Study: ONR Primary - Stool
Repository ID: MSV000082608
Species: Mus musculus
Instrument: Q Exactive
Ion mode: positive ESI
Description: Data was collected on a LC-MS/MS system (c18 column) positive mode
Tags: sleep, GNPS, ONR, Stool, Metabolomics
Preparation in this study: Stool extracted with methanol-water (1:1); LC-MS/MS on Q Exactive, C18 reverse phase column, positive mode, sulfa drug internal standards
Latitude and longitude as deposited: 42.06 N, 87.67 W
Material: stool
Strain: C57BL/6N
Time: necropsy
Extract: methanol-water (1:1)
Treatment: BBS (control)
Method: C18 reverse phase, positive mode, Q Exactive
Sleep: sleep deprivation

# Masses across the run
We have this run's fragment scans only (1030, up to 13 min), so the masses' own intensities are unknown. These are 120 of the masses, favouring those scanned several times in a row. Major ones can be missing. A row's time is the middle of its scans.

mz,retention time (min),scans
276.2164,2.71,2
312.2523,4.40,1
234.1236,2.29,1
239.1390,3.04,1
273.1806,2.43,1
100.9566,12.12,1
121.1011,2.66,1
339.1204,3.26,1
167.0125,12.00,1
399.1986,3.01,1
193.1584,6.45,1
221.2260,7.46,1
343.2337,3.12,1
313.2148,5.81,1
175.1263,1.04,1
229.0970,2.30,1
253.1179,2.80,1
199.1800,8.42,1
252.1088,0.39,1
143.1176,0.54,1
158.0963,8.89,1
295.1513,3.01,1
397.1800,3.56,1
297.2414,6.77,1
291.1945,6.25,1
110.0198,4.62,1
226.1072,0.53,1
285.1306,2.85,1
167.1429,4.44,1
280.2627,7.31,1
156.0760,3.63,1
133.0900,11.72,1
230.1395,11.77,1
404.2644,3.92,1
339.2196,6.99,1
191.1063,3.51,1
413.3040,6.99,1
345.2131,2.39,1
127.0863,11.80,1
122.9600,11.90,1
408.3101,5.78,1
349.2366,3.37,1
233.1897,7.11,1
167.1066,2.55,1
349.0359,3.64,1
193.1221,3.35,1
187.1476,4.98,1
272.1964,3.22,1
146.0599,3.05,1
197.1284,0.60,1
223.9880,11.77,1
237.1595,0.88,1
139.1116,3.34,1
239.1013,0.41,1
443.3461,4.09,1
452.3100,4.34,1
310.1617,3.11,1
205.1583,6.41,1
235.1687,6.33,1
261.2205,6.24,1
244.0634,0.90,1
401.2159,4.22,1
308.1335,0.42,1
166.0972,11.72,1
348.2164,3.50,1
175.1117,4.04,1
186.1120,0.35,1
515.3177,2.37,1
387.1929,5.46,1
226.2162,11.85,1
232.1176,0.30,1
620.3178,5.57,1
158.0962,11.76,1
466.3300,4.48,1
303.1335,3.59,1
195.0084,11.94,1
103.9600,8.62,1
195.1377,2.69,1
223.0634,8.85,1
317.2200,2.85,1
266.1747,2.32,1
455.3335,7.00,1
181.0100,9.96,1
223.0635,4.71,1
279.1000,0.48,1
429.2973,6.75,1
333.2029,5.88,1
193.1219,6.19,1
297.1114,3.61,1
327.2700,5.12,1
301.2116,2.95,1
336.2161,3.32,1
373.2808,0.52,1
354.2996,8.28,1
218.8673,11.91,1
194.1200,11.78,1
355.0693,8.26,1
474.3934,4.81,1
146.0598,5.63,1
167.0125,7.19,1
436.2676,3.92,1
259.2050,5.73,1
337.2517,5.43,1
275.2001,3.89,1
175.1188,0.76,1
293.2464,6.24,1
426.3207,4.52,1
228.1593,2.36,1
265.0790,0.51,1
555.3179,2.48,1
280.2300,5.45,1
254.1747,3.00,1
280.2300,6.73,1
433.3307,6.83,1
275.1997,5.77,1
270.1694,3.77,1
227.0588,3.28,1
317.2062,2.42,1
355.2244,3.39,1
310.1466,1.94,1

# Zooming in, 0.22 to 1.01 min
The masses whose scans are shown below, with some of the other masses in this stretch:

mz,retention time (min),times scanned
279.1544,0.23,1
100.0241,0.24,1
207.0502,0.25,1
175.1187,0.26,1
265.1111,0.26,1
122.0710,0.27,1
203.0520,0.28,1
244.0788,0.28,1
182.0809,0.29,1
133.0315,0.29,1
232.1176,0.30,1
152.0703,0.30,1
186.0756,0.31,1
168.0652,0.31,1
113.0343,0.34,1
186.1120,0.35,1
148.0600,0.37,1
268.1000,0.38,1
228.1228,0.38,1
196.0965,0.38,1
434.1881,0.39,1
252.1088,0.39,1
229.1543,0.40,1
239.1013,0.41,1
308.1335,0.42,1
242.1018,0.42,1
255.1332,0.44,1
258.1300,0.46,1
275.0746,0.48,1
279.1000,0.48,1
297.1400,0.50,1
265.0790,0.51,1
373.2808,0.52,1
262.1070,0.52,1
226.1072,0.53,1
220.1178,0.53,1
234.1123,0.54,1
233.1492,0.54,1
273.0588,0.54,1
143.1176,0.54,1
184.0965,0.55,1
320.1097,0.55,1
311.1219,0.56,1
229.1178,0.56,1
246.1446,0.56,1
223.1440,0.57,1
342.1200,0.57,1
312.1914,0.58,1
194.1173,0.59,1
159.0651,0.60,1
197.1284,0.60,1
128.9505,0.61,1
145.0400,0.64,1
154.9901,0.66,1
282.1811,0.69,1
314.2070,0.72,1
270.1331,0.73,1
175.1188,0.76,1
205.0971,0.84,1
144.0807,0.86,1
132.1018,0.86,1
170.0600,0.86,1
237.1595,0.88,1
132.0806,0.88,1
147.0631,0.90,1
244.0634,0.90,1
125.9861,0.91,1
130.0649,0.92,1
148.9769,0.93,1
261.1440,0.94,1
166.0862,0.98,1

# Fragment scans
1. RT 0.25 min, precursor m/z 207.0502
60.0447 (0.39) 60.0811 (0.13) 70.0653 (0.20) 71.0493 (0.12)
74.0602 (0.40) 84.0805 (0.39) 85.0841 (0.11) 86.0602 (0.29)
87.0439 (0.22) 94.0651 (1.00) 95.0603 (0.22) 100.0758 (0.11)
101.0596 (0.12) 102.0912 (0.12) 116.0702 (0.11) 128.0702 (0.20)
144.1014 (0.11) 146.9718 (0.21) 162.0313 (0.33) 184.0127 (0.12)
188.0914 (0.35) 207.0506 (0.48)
Fragments with one fitting formula: 128.0702 C6H10NO2+, 101.0596 C5H9O2+, 87.0439 C4H7O2+, 86.0602 C4H8NO+, 71.0493 C4H7O+, 60.0447 C2H6NO+.

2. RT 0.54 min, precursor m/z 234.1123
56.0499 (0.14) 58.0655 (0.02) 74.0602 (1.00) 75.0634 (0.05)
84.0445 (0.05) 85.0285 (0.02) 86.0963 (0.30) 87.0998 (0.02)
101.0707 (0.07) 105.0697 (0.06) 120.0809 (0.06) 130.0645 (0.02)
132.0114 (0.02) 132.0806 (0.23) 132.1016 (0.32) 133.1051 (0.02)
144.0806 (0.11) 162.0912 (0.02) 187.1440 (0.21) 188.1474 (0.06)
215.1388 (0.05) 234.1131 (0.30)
Best ion formula, uncertain: C13H16NO3+. Confidence 0.52.
Assigned peaks:
m/z 56.0499 C3H6N+
m/z 74.0602 C3H8NO+
m/z 84.0445 C4H6NO+
m/z 86.0963 C5H12N+
m/z 105.0697 C8H9+
m/z 120.0809 C8H10N+
m/z 132.0806 C9H10N+
m/z 144.0806 C10H10N+
m/z 234.1131 C13H16NO3+ precursor

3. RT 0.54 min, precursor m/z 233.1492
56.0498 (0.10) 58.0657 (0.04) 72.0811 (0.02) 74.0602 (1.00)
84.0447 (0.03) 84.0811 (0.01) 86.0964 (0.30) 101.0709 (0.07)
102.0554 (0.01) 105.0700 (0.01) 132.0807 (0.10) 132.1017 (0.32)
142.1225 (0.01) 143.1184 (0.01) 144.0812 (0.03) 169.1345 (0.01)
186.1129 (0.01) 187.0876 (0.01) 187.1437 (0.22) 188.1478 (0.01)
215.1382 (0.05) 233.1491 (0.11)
Ion C10H21N2O4+, likely [M+H]+ of C10H20N2O4; structure open. Confidence 0.98. Likely class: Carboxylic acids and derivatives.
Assigned peaks:
m/z 56.0498 C3H6N+
m/z 58.0657 C3H8N+
m/z 74.0602 C3H8NO+
m/z 86.0964 C5H12N+
m/z 101.0709 C4H9N2O+
m/z 132.0807 C9H10N+
m/z 132.1017 C6H14NO2+
m/z 187.1437 C9H19N2O2+
m/z 215.1382 C10H19N2O3+
m/z 233.1491 C10H21N2O4+ precursor

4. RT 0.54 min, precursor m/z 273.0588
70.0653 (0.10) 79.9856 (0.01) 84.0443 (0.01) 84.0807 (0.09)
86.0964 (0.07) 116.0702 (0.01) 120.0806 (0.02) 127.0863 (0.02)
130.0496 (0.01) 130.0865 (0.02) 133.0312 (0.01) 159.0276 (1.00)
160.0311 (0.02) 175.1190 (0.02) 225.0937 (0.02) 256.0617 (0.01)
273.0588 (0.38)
Ion C10H10N4NaO4+, likely [M+Na]+ of C10H10N4O4; structure open. Confidence 0.80.
Assigned peaks:
m/z 70.0653 C4H8N+
m/z 159.0276 C5H4N4NaO+
m/z 273.0588 C10H10N4NaO4+ precursor
Chance of each structure for C10H10N4O4 [M+Na]+:
0.09 O=c1[nH]cnc2c1ncn2C1OC(CO)C2OC21
0.03 O=c1[nH]cnc2c1ncn2C1OC(CO)=CC1O
0.88 none of these

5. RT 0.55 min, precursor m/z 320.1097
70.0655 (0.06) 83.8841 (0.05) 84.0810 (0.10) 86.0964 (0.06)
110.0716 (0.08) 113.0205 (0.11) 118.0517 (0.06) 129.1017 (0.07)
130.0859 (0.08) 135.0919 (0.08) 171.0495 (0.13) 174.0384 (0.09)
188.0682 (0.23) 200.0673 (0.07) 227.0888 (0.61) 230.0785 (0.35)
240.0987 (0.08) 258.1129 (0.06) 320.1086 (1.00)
Ion C14H19NNaO6+, likely [M+Na]+ of C14H19NO6; structure open. Confidence 0.88. Likely class: Carboxylic acids and derivatives. A better scan would help confirm this.
Assigned peaks:
m/z 70.0655 C4H8N+
m/z 84.0810 C5H10N+
m/z 86.0964 C5H12N+
m/z 113.0205 C3H6NaO3+
m/z 130.0859 C6H12NO2+
m/z 188.0682 C9H11NNaO2+
m/z 200.0673 C10H11NNaO2+
m/z 227.0888 C9H16NaO5+
m/z 230.0785 C11H13NNaO3+
m/z 240.0987 C13H15NNaO2+
m/z 320.1086 C14H19NNaO6+ precursor
Chance of each structure for C14H19NO6 [M+Na]+:
0.06 O=C(O)C(Cc1ccccc1)NC1OC(CO)C(O)C1O
0.06 O=C(O)C(Cc1ccccc1)NCC(=O)C(O)C(O)CO
0.05 O=CC(NC(Cc1ccccc1)C(=O)O)C(O)C(O)CO (in silico)
0.83 none of these

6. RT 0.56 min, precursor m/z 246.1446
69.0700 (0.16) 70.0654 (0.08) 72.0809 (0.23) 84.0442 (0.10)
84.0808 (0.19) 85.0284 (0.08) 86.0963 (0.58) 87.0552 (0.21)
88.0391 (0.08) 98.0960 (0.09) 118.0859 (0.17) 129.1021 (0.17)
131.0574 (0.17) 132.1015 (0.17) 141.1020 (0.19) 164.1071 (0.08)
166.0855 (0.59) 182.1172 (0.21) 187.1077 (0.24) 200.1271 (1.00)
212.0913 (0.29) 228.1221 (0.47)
Ion C10H20N3O4+, likely [M+H]+ of C10H19N3O4; structure open. Confidence 0.98. Likely class: Carboxylic acids and derivatives.
Assigned peaks:
m/z 69.0700 C5H9+
m/z 70.0654 C4H8N+
m/z 72.0809 C4H10N+
m/z 84.0442 C4H6NO+
m/z 84.0808 C5H10N+
m/z 85.0284 C4H5O2+
m/z 86.0963 C5H12N+
m/z 87.0552 C3H7N2O+
m/z 88.0391 C3H6NO2+
m/z 98.0960 C6H12N+
m/z 118.0859 C5H12NO2+
m/z 129.1021 C6H13N2O+
m/z 132.1015 C6H14NO2+
m/z 141.1020 C7H13N2O+
m/z 166.0855 C9H12NO2+
m/z 187.1077 C8H15N2O3+

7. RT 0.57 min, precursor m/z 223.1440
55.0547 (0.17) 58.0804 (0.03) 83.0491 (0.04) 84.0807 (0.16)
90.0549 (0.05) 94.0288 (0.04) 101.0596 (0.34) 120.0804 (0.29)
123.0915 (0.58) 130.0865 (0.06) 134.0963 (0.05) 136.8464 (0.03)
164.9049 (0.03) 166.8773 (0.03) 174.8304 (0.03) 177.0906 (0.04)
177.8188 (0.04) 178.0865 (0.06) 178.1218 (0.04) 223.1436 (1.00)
Composition C12H19N2O2+; not identified further. A better scan would help confirm this. Confidence 0.94.
Assigned peaks:
m/z 55.0547 C4H7+
m/z 83.0491 C5H7O+
m/z 84.0807 C5H10N+
m/z 90.0549 C3H8NO2+
m/z 94.0288 C5H4NO+
m/z 101.0596 C5H9O2+
m/z 120.0804 C8H10N+
m/z 123.0915 C7H11N2+
m/z 130.0865 C6H12NO2+
m/z 134.0963 C9H12N+
m/z 177.0906 C11H13O2+
m/z 178.0865 C10H12NO2+
m/z 178.1218 C11H16NO+
m/z 223.1436 C12H19N2O2+ precursor

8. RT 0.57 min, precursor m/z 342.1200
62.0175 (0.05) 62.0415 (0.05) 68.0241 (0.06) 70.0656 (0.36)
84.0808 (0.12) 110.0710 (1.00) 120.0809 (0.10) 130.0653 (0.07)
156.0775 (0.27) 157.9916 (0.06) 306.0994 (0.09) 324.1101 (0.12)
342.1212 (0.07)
Precursor loses H2O to 324.1101. Fragments with one fitting formula: 130.0653 C9H8N+, 120.0809 C8H10N+, 110.0710 C5H8N3+, 84.0808 C5H10N+, 70.0656 C4H8N+, 68.0241 C2H2N3+. Tentative formulas, best first: C15H21ClN3O4+ 0.14.

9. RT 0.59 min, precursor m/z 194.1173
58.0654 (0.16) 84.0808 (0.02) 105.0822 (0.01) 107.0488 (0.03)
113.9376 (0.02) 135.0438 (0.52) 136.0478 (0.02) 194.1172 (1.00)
Tentatively (4-carboxyphenyl)methyl-trimethylazanium, C[N+](C)(C)Cc1ccc(C(=O)O)cc1 or a related isomer (C11H16NO2, [M]+). Confidence 0.52.
Assigned peaks:
m/z 58.0654 C3H8N+
m/z 84.0808 C5H10N+
m/z 107.0488 C7H7O+
m/z 135.0438 C8H7O2+
m/z 194.1172 C11H16NO2+ precursor
Chance of each structure for C11H16NO2 [M]+:
0.50 (4-carboxyphenyl)methyl-trimethylazanium, C[N+](C)(C)Cc1ccc(C(=O)O)cc1
0.06 (3-carboxyphenyl)methyl-trimethylazanium, C[N+](C)(C)Cc1cccc(C(=O)O)c1
0.44 none of these

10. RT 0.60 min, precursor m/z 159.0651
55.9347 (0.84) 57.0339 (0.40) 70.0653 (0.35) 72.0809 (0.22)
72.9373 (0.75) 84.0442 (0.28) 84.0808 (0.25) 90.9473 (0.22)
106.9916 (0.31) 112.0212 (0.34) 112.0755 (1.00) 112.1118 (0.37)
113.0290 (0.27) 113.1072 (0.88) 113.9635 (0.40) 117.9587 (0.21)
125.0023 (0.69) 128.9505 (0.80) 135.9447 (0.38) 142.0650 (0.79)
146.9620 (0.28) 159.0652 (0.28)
Fragments with one fitting formula: 84.0442 C4H6NO+, 57.0339 C3H5O+.

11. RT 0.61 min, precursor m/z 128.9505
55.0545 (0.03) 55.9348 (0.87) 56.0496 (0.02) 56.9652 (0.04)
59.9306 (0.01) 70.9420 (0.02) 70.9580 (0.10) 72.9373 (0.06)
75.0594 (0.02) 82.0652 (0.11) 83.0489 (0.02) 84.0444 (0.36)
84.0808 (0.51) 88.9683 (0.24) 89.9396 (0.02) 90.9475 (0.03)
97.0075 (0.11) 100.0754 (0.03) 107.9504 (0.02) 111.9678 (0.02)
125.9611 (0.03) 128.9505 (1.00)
Likely inorganic or metal-containing ion. Confidence 0.80.

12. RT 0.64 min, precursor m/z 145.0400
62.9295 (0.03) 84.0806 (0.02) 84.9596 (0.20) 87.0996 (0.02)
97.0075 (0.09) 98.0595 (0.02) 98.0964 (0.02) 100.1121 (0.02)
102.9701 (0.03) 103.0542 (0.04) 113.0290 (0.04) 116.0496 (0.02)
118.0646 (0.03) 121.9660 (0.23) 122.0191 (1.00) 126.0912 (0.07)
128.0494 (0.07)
No confident match or formula.

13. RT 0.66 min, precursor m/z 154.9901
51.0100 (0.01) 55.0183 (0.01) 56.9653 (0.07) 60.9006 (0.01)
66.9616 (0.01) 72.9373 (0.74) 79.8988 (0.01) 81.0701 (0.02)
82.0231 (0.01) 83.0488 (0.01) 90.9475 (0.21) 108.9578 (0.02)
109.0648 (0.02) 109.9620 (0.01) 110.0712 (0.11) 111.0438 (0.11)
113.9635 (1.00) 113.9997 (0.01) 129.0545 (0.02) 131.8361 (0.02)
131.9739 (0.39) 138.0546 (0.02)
Likely inorganic or metal-containing ion. Confidence 0.80.

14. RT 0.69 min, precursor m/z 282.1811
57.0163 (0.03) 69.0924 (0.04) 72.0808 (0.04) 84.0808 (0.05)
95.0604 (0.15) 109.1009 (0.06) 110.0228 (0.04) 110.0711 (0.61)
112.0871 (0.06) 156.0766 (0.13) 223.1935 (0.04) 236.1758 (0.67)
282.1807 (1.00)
Likely 3-(1H-imidazol-5-yl)-2-(octanoylamino)propanoic acid, CCCCCCCC(=O)NC(Cc1cnc[nH]1)C(=O)O or a close isomer (C14H23N3O3, [M+H]+). Confidence 0.81. Likely class: Carboxylic acids and derivatives.
Assigned peaks:
m/z 72.0808 C4H10N+
m/z 84.0808 C5H10N+
m/z 95.0604 C5H7N2+
m/z 109.1009 C8H13+
m/z 110.0228 C5H4NO2+
m/z 110.0711 C5H8N3+
m/z 112.0871 C5H10N3+
m/z 156.0766 C6H10N3O2+
m/z 236.1758 C13H22N3O+
m/z 282.1807 C14H24N3O3+ precursor
Chance of each structure for C14H23N3O3 [M+H]+:
0.22 3-(1H-imidazol-5-yl)-2-(octanoylamino)propanoic acid, CCCCCCCC(=O)NC(Cc1cnc[nH]1)C(=O)O
0.78 none of these

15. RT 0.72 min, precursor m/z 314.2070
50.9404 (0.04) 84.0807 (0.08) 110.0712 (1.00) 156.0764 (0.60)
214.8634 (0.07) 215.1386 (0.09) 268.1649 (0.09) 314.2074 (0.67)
Ion C15H28N3O4+, likely [M+H]+ of C15H27N3O4; structure open. A better scan would help confirm this. Confidence 0.74.
Assigned peaks:
m/z 84.0807 C5H10N+
m/z 110.0712 C5H8N3+
m/z 156.0764 C6H10N3O2+
m/z 215.1386 C10H19N2O3+
m/z 268.1649 C13H22N3O3+
m/z 314.2074 C15H28N3O4+ precursor

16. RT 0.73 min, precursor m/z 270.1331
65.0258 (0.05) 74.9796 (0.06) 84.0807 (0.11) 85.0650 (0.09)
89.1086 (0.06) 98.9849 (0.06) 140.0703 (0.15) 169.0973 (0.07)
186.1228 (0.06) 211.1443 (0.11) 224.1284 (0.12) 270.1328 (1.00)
Best ion formula, uncertain: C13H20NO5+. Confidence 0.50.
Assigned peaks:
m/z 65.0258 C4H3N+•
m/z 84.0807 C5H10N+
m/z 85.0650 C5H9O+
m/z 140.0703 C7H10NO2+
m/z 224.1284 C12H18NO3+
m/z 270.1328 C13H20NO5+ precursor
Chance of each structure for C13H19NO5 [M+H]+:
0.16 CC(C)C1C(=O)OC1C(=O)NC(CC1CC1)C(=O)O
0.84 none of these

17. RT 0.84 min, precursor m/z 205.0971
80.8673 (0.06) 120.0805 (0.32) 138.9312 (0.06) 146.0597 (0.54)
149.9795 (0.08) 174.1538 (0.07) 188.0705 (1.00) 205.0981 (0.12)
[M+H]+ of C11H12N2O2; best candidate, uncertain: Tryptophan, NC(Cc1c[nH]c2ccccc12)C(=O)O. Confidence 0.55.
Assigned peaks:
m/z 120.0805 C8H10N+
m/z 146.0597 C9H8NO+
m/z 188.0705 C11H10NO2+
m/z 205.0981 C11H13N2O2+ precursor
Chance of each structure for C11H12N2O2 [M+H]+:
0.55 Tryptophan, NC(Cc1c[nH]c2ccccc12)C(=O)O
0.45 none of these

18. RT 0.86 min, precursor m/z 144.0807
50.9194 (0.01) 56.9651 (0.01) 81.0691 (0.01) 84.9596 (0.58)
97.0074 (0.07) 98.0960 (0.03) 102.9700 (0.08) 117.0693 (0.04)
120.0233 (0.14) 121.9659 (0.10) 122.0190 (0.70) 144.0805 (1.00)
Best ion formula, uncertain: C10H10N+. This spectrum alone may not be enough to confirm it. Much of the strong signal is not assigned to this ion.

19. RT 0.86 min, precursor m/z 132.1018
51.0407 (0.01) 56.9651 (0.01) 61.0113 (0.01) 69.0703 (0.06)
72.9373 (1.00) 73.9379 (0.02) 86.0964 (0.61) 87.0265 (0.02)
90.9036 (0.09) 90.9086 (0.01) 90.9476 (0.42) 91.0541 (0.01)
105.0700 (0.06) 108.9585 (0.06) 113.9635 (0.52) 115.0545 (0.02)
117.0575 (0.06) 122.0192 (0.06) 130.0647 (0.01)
Ion C6H14NO2+, likely [M+H]+ of C6H13NO2; structure open. Much of the strong signal is not assigned to this ion.

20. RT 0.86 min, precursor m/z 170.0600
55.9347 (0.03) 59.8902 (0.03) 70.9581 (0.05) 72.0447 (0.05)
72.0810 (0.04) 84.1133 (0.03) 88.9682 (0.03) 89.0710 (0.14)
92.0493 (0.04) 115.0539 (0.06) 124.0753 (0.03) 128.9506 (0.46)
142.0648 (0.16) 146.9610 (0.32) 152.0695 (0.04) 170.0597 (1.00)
Composition C11H8NO+; not identified further.

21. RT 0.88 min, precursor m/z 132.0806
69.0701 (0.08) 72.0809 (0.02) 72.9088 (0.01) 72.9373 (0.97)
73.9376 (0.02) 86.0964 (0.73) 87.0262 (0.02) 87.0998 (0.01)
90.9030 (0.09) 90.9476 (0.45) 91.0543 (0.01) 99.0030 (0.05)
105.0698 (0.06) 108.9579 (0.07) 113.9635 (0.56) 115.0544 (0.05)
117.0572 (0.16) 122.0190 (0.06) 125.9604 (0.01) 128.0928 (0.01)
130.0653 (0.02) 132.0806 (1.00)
Best ion formula, uncertain: C9H10N+. Much of the strong signal is not assigned to this ion.

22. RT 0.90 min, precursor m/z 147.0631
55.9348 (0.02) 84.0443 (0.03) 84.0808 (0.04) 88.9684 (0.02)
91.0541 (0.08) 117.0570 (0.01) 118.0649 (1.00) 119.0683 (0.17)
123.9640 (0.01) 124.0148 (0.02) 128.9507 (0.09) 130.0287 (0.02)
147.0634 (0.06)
Composition C9H8NO+; not identified further. Confidence 0.93. Likely class: Indoles and derivatives. The selected precursor is its M+1 isotope peak.

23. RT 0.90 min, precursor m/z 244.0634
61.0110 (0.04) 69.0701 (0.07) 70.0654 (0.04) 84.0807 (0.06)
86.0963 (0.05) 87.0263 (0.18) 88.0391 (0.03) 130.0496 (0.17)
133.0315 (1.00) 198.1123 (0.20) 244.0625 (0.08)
Ion C10H14NO4S+, likely [M+H]+ of C10H13NO4S; structure open. A better scan would help confirm this. Confidence 0.73.
Assigned peaks:
m/z 61.0110 C2H5S+
m/z 69.0701 C5H9+
m/z 70.0654 C4H8N+
m/z 84.0807 C5H10N+
m/z 87.0263 C4H7S+
m/z 130.0496 C5H8NO3+
m/z 133.0315 C5H9O2S+
m/z 244.0625 C10H14NO4S+ precursor

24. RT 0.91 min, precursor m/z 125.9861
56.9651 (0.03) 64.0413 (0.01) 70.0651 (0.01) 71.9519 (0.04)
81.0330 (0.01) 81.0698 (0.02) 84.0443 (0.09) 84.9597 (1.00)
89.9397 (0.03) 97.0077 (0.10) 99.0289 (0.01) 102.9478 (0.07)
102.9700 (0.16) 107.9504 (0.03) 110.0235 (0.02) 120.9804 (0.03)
Probably not a sample metabolite as such: calcium adduct ion, CaC3H4NO2+. Confidence 0.65.

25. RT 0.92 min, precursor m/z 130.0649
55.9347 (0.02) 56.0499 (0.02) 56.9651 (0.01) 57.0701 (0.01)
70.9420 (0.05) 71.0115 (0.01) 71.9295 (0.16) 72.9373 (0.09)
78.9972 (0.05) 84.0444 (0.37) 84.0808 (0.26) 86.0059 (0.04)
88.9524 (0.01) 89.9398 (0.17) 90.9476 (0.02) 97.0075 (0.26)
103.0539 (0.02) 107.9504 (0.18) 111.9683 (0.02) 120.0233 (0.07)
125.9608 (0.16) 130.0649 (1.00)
Best ion formula, uncertain: C9H8N+. May be an in-source fragment. Much of the strong signal is not assigned to this ion.

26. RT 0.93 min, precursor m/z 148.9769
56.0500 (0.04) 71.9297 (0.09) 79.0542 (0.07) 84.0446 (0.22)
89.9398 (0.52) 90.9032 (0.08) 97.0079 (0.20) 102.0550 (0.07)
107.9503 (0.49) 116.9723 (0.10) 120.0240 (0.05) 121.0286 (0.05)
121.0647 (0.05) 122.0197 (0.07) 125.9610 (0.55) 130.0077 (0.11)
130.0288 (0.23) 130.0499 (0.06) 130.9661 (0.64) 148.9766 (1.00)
Likely inorganic or metal-containing ion. Confidence 0.80.

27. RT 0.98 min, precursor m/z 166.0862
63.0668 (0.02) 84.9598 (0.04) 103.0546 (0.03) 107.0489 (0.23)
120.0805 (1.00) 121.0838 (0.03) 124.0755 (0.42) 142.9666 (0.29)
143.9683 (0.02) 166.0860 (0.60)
[M+H]+ of C9H11NO2, probably Phenylalanine, NC(Cc1ccccc1)C(=O)O. Confidence 0.81. Likely class: Carboxylic acids and derivatives.
Assigned peaks:
m/z 107.0489 C7H7O+
m/z 120.0805 C8H10N+ phenylalanine immonium
m/z 124.0755 C7H10NO+
m/z 166.0860 C9H12NO2+ precursor
Chance of each structure for C9H11NO2 [M+H]+:
0.81 Phenylalanine, NC(Cc1ccccc1)C(=O)O
0.19 none of these

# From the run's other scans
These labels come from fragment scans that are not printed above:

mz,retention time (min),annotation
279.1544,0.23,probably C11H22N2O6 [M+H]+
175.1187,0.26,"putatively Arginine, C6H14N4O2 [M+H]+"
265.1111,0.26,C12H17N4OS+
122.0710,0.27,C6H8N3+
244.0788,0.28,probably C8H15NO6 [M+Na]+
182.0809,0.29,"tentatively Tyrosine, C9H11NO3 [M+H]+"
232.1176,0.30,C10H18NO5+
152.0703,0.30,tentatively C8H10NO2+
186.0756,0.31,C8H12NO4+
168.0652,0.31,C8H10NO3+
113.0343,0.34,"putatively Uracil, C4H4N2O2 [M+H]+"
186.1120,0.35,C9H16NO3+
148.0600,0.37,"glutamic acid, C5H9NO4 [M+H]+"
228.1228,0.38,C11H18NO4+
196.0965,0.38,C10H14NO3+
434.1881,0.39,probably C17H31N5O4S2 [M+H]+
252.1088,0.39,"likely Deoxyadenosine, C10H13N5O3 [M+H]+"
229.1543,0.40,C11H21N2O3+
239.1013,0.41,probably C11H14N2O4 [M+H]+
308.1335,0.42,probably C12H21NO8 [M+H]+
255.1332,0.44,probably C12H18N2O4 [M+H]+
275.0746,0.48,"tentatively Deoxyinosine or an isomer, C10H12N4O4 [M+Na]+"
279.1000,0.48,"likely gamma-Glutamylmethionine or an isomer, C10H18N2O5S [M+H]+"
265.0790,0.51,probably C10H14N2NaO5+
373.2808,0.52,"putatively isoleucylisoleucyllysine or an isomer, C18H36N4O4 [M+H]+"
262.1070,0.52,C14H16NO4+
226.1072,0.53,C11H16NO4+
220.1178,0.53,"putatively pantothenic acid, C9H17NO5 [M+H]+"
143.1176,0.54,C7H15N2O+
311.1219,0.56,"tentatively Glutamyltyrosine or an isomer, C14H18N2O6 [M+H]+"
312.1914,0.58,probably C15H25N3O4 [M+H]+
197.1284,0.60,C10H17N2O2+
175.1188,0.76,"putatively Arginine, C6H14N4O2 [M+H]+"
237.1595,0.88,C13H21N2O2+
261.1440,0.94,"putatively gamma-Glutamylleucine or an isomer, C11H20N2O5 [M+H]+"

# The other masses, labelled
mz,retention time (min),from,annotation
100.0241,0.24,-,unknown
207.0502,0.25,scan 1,unknown
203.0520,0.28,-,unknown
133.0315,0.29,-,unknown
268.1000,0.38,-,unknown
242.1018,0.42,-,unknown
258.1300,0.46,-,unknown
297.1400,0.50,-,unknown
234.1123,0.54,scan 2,tentatively C13H16NO3+
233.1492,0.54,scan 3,probably C10H20N2O4 [M+H]+
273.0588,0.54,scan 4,probably C10H10N4O4 [M+Na]+
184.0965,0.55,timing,probably [M+H-2H2O]+ of the molecule that gives 220.1178 (putatively pantothenic acid)
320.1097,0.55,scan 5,probably C14H19NO6 [M+Na]+
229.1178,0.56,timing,probably [M+H-NH3]+ of the molecule that gives 246.1446 (C10H19N3O4)
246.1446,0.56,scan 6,probably C10H19N3O4 [M+H]+
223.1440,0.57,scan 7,probably C12H19N2O2+
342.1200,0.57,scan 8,unknown
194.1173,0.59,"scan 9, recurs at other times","tentatively (4-carboxyphenyl)methyl-trimethylazanium or an isomer, C11H16NO2 [M]+, usually a lab contaminant (perhaps background, or a peak's tail)"
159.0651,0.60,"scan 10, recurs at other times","unknown (perhaps background, or a peak's tail)"
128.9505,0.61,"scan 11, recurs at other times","probably an inorganic or metal-containing ion (perhaps background, or a peak's tail)"
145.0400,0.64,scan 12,unknown
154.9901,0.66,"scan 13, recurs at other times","probably an inorganic or metal-containing ion (perhaps background, or a peak's tail)"
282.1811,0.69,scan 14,"likely 3-(1H-imidazol-5-yl)-2-(octanoylamino)propanoic acid or an isomer, C14H23N3O3 [M+H]+"
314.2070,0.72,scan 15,probably C15H27N3O4 [M+H]+
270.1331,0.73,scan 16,tentatively C13H20NO5+
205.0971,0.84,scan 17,"tentatively Tryptophan, C11H12N2O2 [M+H]+"
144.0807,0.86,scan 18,tentatively C10H10N+ (the spectrum may be mixed)
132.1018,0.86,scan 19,probably C6H13NO2 [M+H]+ (the spectrum may be mixed)
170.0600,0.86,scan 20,probably C11H8NO+
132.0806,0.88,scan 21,tentatively C9H10N+ (the spectrum may be mixed)
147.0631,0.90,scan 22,perhaps an isotope peak of C9H8NO+
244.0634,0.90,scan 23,probably C10H13NO4S [M+H]+
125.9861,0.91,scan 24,probably a calcium adduct ion
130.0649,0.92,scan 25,tentatively C9H8N+ (the spectrum may be mixed)
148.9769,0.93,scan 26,probably an inorganic or metal-containing ion
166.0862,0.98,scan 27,"likely Phenylalanine, C9H11NO2 [M+H]+"

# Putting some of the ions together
- At 0.53 min, 2 masses probably come from one molecule, putatively pantothenic acid (C9H17NO5): 220.1178 [M+H]+ and 184.0965 [M+H-2H2O]+.
- At 0.56 min, 2 masses probably come from one molecule, C10H19N3O4: 246.1446 [M+H]+ and 229.1178 [M+H-NH3]+.